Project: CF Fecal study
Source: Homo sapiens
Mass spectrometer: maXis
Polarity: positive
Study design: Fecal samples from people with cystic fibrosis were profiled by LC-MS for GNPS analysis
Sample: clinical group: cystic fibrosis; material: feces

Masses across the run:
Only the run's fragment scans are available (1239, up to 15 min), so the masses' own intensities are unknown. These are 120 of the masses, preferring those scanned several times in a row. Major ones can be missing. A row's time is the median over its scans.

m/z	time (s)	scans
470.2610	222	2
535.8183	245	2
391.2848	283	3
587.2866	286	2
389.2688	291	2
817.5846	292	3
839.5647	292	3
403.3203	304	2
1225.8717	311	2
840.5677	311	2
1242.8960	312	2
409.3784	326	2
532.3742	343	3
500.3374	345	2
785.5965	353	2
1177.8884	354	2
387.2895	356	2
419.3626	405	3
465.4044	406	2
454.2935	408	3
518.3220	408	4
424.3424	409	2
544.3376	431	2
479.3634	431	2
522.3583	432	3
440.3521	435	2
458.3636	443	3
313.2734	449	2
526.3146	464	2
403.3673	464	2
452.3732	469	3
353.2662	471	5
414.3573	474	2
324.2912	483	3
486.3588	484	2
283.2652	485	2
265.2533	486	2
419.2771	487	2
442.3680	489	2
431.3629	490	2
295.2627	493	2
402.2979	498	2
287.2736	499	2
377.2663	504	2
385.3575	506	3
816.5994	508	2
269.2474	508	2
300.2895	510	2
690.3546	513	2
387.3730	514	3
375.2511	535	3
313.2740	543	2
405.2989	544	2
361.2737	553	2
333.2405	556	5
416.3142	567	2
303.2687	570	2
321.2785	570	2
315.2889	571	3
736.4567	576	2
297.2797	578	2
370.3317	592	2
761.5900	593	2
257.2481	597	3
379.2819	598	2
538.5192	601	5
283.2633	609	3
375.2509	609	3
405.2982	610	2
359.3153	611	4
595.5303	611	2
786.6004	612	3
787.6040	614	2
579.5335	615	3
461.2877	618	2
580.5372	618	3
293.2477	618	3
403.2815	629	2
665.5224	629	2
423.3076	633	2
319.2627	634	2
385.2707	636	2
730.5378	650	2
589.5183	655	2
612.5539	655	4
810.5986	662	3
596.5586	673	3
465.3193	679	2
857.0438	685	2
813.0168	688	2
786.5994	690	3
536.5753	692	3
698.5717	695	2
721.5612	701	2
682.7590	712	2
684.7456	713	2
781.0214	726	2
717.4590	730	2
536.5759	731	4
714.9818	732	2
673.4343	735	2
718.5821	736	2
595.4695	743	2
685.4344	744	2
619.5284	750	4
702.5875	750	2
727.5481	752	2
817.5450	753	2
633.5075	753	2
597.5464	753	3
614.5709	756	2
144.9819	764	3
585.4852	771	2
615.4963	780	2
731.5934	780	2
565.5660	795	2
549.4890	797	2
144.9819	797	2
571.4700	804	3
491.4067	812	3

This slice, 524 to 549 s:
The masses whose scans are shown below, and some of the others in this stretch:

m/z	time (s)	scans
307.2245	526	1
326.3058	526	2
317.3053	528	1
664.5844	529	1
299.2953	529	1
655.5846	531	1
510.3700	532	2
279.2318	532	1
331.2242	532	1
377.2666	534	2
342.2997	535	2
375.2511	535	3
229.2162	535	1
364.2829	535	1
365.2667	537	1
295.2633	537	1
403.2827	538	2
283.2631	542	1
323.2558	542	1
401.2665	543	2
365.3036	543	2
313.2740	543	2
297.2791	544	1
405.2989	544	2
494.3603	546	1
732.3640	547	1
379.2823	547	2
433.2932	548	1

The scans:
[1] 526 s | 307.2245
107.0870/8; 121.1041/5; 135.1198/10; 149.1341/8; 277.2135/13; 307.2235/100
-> Composition C17H32NaO3+; not identified further. Another ion of the same compound would help confirm this.

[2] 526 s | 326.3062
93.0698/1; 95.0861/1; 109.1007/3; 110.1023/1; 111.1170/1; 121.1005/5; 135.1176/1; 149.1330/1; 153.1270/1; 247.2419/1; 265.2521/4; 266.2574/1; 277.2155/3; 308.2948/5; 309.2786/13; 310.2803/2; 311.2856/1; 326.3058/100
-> Lipid NAE 18:1 (C20H39NO2, [M+H]+); chains and positions are not fixed.
Peak formulas, by exact mass:
  93.0698: C7H9+
  95.0861: C7H11+
  109.1007: C8H13+
  111.1170: C8H15+
  121.1005: C9H13+
  135.1176: C10H15+
  149.1330: C11H17+
  153.1270: C10H17O+
  247.2419: C18H31+
  265.2521: C18H33O+ loss of C2H7NO
  308.2948: C20H38NO+ loss of H2O
  309.2786: C20H37O2+ loss of NH3
  326.3058: precursor

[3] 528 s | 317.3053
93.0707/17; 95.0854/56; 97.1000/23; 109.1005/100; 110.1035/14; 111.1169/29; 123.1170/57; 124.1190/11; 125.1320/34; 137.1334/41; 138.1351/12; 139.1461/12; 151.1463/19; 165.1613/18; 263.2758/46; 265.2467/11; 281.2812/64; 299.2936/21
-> Ion C19H41O3+, likely [M+H]+ of C19H40O3; structure open. Class: Fatty Acyls.
Peak formulas, by exact mass:
  93.0707: C7H9+
  95.0854: C7H11+
  109.1005: C8H13+
  111.1169: C8H15+
  123.1170: C9H15+
  125.1320: C9H17+
  299.2936: C19H39O2+ loss of H2O

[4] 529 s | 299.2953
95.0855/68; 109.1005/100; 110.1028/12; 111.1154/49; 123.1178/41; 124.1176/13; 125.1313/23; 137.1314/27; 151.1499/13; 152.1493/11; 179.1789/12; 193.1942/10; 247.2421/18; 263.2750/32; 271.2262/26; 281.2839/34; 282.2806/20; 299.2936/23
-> Comes out with scan 3, and together they fit one molecule, C19H40O3, as [M+H]+ there and [M+H-H2O]+ here. The ion is then C19H39O2+.
Peak formulas, by exact mass:
  95.0855: C7H11+
  109.1005: C8H13+
  125.1313: C9H17+
  137.1314: C10H17+
  247.2421: C18H31+
  281.2839: C19H37O+ loss of H2O

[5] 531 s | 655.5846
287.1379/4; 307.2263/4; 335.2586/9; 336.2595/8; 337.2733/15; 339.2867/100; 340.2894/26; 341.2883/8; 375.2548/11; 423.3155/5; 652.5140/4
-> Comes out with scan 3, and together they fit one molecule, C19H40O3, as [M+H]+ there and [2M+Na]+ here. That would make the ion C38H80NaO6+.
Peak formulas, by exact mass:
  339.2867: C19H40NaO3+

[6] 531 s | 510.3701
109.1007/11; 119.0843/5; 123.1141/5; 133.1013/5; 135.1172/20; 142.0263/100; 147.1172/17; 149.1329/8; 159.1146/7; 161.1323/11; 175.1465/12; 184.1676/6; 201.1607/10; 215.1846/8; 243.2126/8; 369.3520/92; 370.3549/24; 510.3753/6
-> C29H52NO4P, [M+H]+: CC(C)CCCC(C)C1CCC2C3CC=C4CC(OP(=O)(O)OCCN)CCC4(C)C3CCC12C or an isomer (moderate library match).
Peak formulas, by exact mass:
  109.1007: C8H13+
  133.1013: C10H13+
  135.1172: C10H15+
  142.0263: C2H9NO4P+
  147.1172: C11H15+
  149.1329: C11H17+
  161.1323: C12H17+
  369.3520: C27H45+
  510.3753: precursor

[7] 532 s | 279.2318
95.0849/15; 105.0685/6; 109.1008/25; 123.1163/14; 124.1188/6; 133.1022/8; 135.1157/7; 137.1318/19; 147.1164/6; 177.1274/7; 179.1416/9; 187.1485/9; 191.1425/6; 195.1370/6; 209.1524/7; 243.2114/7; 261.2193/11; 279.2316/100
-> Composition C18H31O2+; not identified further.
Peak formulas, by exact mass:
  95.0849: C7H11+
  109.1008: C8H13+
  123.1163: C9H15+
  135.1157: C10H15+
  137.1318: C10H17+
  147.1164: C11H15+
  177.1274: C12H17O+
  191.1425: C13H19O+ loss of C5H12O
  195.1370: C12H19O2+ loss of C6H12
  209.1524: C13H21O2+ loss of C5H10
  243.2114: C18H27+ loss of 2 H2O
  261.2193: C18H29O+ loss of H2O
  279.2316: precursor

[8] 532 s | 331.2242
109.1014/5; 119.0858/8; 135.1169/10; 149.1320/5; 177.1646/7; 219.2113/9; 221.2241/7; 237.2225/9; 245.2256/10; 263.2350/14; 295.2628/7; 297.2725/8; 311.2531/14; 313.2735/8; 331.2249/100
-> Tentative composition C19H32NaO3+. Another ion of the same compound would help confirm this.
Peak formulas, by exact mass:
  109.1014: C8H13+
  119.0858: C9H11+
  135.1169: C10H15+
  149.1320: C11H17+
  177.1646: C13H21+
  219.2113: C16H27+
  245.2256: C18H29+ loss of CH3NaO3
  331.2249: precursor

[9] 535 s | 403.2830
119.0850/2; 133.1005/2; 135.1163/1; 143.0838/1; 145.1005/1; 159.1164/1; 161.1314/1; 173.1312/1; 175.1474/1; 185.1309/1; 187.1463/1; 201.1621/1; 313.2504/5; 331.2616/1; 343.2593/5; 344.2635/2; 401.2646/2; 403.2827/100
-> Low-mass fragments fit 161.1314 C12H17+, 159.1164 C12H15+, 145.1005 C11H13+, 135.1163 C10H15+, 133.1005 C10H13+, 119.0850 C9H11+. Formula: undetermined. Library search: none.

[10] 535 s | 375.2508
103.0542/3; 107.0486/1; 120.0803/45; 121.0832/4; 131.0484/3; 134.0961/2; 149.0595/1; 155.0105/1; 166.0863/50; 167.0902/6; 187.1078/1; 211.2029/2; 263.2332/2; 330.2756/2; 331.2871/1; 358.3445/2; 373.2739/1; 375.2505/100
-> Low-mass fragments fit 120.0803 C8H10N+, 103.0542 C8H7+. Formula: undetermined. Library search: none.

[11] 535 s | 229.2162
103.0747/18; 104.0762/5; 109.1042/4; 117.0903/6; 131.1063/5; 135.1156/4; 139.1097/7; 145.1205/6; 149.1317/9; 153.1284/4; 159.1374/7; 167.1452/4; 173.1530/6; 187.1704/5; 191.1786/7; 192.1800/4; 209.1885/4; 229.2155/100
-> Ion C14H29O2+, likely [M+H]+ of C14H28O2; structure open.

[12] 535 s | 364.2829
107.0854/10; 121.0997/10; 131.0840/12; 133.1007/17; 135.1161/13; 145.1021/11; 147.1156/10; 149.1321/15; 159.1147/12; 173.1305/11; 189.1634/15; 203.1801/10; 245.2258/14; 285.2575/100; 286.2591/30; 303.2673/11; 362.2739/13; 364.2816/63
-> Tentative composition C20H39NNaO3+. Another ion of the same compound would help confirm this.

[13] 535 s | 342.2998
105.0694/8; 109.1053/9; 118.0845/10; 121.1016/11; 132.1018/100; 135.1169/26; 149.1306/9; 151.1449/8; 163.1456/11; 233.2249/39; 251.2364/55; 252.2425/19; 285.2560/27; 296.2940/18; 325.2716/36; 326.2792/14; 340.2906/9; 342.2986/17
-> Ion C20H40NO3+, likely [M+H]+ of C20H39NO3; structure open. Class: Carboxylic acids and derivatives.
Peak formulas, by exact mass:
  105.0694: C8H9+
  121.1016: C9H13+
  132.1018: C6H14NO2+
  135.1169: C10H15+
  233.2249: C17H29+
  251.2364: C17H31O+ loss of C3H9NO2
  296.2940: C19H38NO+ loss of CH2O2
  325.2716: C20H37O3+ loss of NH3
  342.2986: precursor

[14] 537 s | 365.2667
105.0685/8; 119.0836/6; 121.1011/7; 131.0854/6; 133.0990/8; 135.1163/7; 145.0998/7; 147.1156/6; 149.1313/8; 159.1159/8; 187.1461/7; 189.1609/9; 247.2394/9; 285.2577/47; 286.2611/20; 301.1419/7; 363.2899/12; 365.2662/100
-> Tentative composition C22H37O4+.

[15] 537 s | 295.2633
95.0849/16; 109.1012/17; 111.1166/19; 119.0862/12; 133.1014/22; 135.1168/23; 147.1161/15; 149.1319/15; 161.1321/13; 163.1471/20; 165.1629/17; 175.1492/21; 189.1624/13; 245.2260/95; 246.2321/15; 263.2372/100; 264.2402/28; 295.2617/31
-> Composition C19H35O2+; not identified further. Class: Fatty Acyls.
Peak formulas, by exact mass:
  95.0849: C7H11+
  109.1012: C8H13+
  111.1166: C8H15+
  119.0862: C9H11+
  133.1014: C10H13+
  135.1168: C10H15+
  147.1161: C11H15+
  149.1319: C11H17+
  161.1321: C12H17+
  163.1471: C12H19+
  165.1629: C12H21+
  245.2260: C18H29+
  263.2372: C18H31O+ loss of CH4O
  295.2617: precursor

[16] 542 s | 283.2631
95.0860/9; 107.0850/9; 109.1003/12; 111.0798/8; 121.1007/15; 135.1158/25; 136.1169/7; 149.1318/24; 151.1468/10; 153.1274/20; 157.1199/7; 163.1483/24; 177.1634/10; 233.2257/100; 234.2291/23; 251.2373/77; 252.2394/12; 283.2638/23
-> Tentatively the lipid FA 17:1 methyl ester (C18H34O2, [M+H]+).
Peak formulas, by exact mass:
  95.0860: C7H11+
  107.0850: C8H11+
  109.1003: C8H13+
  111.0798: C7H11O+
  121.1007: C9H13+
  135.1158: C10H15+
  149.1318: C11H17+
  153.1274: C10H17O+
  233.2257: C17H29+
  251.2373: C17H31O+ loss of CH4O
  283.2638: precursor

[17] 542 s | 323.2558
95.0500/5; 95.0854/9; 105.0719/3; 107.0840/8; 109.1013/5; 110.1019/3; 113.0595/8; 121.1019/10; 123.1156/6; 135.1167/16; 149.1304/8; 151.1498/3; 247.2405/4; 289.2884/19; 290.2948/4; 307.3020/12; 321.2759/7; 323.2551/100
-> Composition C18H36NaO3+; not identified further. Another ion of the same compound would help confirm this.

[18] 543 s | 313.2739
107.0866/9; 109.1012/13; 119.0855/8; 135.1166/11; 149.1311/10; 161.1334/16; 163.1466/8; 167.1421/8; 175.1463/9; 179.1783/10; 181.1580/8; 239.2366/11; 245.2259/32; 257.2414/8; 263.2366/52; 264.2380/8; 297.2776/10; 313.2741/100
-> Tentatively the lipid FA 18:1;O methyl ester (C19H36O3, [M+H]+).
Peak formulas, by exact mass:
  109.1012: C8H13+
  119.0855: C9H11+
  135.1166: C10H15+
  167.1421: C11H19O+
  179.1783: C13H23+
  181.1580: C12H21O+
  239.2366: C16H31O+ loss of C3H6O2
  245.2259: C18H29+
  263.2366: C18H31O+
  313.2741: precursor

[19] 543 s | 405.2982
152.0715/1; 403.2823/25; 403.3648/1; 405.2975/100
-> Tentative composition C25H41O4+. A better scan would help confirm this.

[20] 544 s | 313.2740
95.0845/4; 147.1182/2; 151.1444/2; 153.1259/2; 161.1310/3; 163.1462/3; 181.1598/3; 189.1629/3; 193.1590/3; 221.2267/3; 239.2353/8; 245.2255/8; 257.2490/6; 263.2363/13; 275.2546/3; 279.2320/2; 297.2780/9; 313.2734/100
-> Composition C19H37O3+; not identified further. Another ion of the same compound would help confirm this.

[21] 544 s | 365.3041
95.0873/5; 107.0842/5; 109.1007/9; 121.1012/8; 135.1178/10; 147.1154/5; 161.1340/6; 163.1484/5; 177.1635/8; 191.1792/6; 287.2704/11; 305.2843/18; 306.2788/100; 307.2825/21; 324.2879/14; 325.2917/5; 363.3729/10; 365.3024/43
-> Tentative composition C23H41O3+. A better scan would help confirm this. Some main peaks are unassigned, so the spectrum may be mixed.

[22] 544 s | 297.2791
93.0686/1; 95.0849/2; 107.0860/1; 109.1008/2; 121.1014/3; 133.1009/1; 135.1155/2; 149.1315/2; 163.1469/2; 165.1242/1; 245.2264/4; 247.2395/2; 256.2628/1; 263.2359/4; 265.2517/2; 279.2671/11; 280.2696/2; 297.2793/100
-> Composition C19H37O2+; not identified further.
Peak formulas, by exact mass:
  95.0849: C7H11+
  107.0860: C8H11+
  109.1008: C8H13+
  121.1014: C9H13+
  133.1009: C10H13+
  149.1315: C11H17+
  163.1469: C12H19+
  245.2264: C18H29+
  263.2359: C18H31O+
  265.2517: C18H33O+ loss of CH4O
  279.2671: C19H35O+ loss of H2O
  297.2793: precursor

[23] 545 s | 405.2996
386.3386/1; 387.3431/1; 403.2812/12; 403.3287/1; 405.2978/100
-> Tentative composition C25H41O4+. A better scan would help confirm this.

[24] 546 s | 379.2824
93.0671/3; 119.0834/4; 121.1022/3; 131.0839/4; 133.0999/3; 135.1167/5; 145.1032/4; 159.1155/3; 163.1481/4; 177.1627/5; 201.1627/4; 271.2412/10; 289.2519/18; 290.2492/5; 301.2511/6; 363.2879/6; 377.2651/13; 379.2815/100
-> Ion C21H40NaO4+, likely [M+Na]+ of C21H40O4; structure open. A better scan would help confirm this.
Peak formulas, by exact mass:
  135.1167: C10H15+
  163.1481: C12H19+
  177.1627: C13H21+
  201.1627: C15H21+
  271.2412: C20H31+
  289.2519: C20H33O+
  379.2815: precursor

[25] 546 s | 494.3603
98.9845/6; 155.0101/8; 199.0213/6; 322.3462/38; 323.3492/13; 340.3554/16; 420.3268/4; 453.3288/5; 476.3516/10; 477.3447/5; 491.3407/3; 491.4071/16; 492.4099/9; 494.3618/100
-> Lipid LPE O-20:1 (C25H52NO6P, [M+H]+); chains and positions are not fixed.
Peak formulas, by exact mass:
  98.9845: H4O4P+
  155.0101: C3H8O5P+
  322.3462: C22H44N+
  340.3554: C22H46NO+
  476.3516: C25H51NO5P+ loss of H2O
  494.3618: precursor

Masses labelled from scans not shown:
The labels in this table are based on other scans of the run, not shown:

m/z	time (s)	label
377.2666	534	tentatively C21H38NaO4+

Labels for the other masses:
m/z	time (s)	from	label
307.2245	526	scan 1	probably C17H32NaO3+
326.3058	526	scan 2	NAE 18:1, C20H39NO2 [M+H]+
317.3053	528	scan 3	probably C19H40O3 [M+H]+
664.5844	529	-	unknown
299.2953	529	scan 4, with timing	probably [M+H-H2O]+ of the molecule that gives 317.3053 (C19H40O3)
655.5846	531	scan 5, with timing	probably [2M+Na]+ of the molecule that gives 317.3053 (C19H40O3)
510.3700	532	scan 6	tentatively CC(C)CCCC(C)C1CCC2C3CC=C4CC(OP(=O)(O)OCCN)CCC4(C)C3CCC12C or an isomer, C29H52NO4P [M+H]+
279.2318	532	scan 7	C18H31O2+
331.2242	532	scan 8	tentatively C19H32NaO3+
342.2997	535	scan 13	probably C20H39NO3 [M+H]+
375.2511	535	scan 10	unknown
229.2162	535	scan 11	probably C14H28O2 [M+H]+
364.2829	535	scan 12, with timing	probably [M+Na]+ of the molecule that gives 342.2997 (C20H39NO3)
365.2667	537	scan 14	tentatively C22H37O4+
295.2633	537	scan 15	C19H35O2+
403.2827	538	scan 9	unknown
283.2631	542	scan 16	tentatively FA 17:1 methyl ester, C18H34O2 [M+H]+
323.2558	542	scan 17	probably C18H36NaO3+
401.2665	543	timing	probably [M+2Na-H]+ of the molecule that gives 379.2823 (C21H40O4)
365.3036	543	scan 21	tentatively C23H41O3+ (the spectrum may be mixed)
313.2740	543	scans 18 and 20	tentatively FA 18:1;O methyl ester, C19H36O3 [M+H]+
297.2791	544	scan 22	C19H37O2+
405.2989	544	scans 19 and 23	tentatively C25H41O4+
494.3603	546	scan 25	LPE O-20:1, C25H52NO6P [M+H]+
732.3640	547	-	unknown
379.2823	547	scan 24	probably C21H40O4 [M+Na]+
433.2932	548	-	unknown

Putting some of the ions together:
- At 528 s, 3 masses probably come from one molecule, C19H40O3: 317.3053 [M+H]+, 299.2953 [M+H-H2O]+ and 655.5846 [2M+Na]+.
- At 535 s, 2 masses probably come from one molecule, C20H39NO3: 342.2997 [M+H]+ and 364.2829 [M+Na]+.
- At 547 s, 2 masses probably come from one molecule, C21H40O4: 379.2823 [M+Na]+ and 401.2665 [M+2Na-H]+.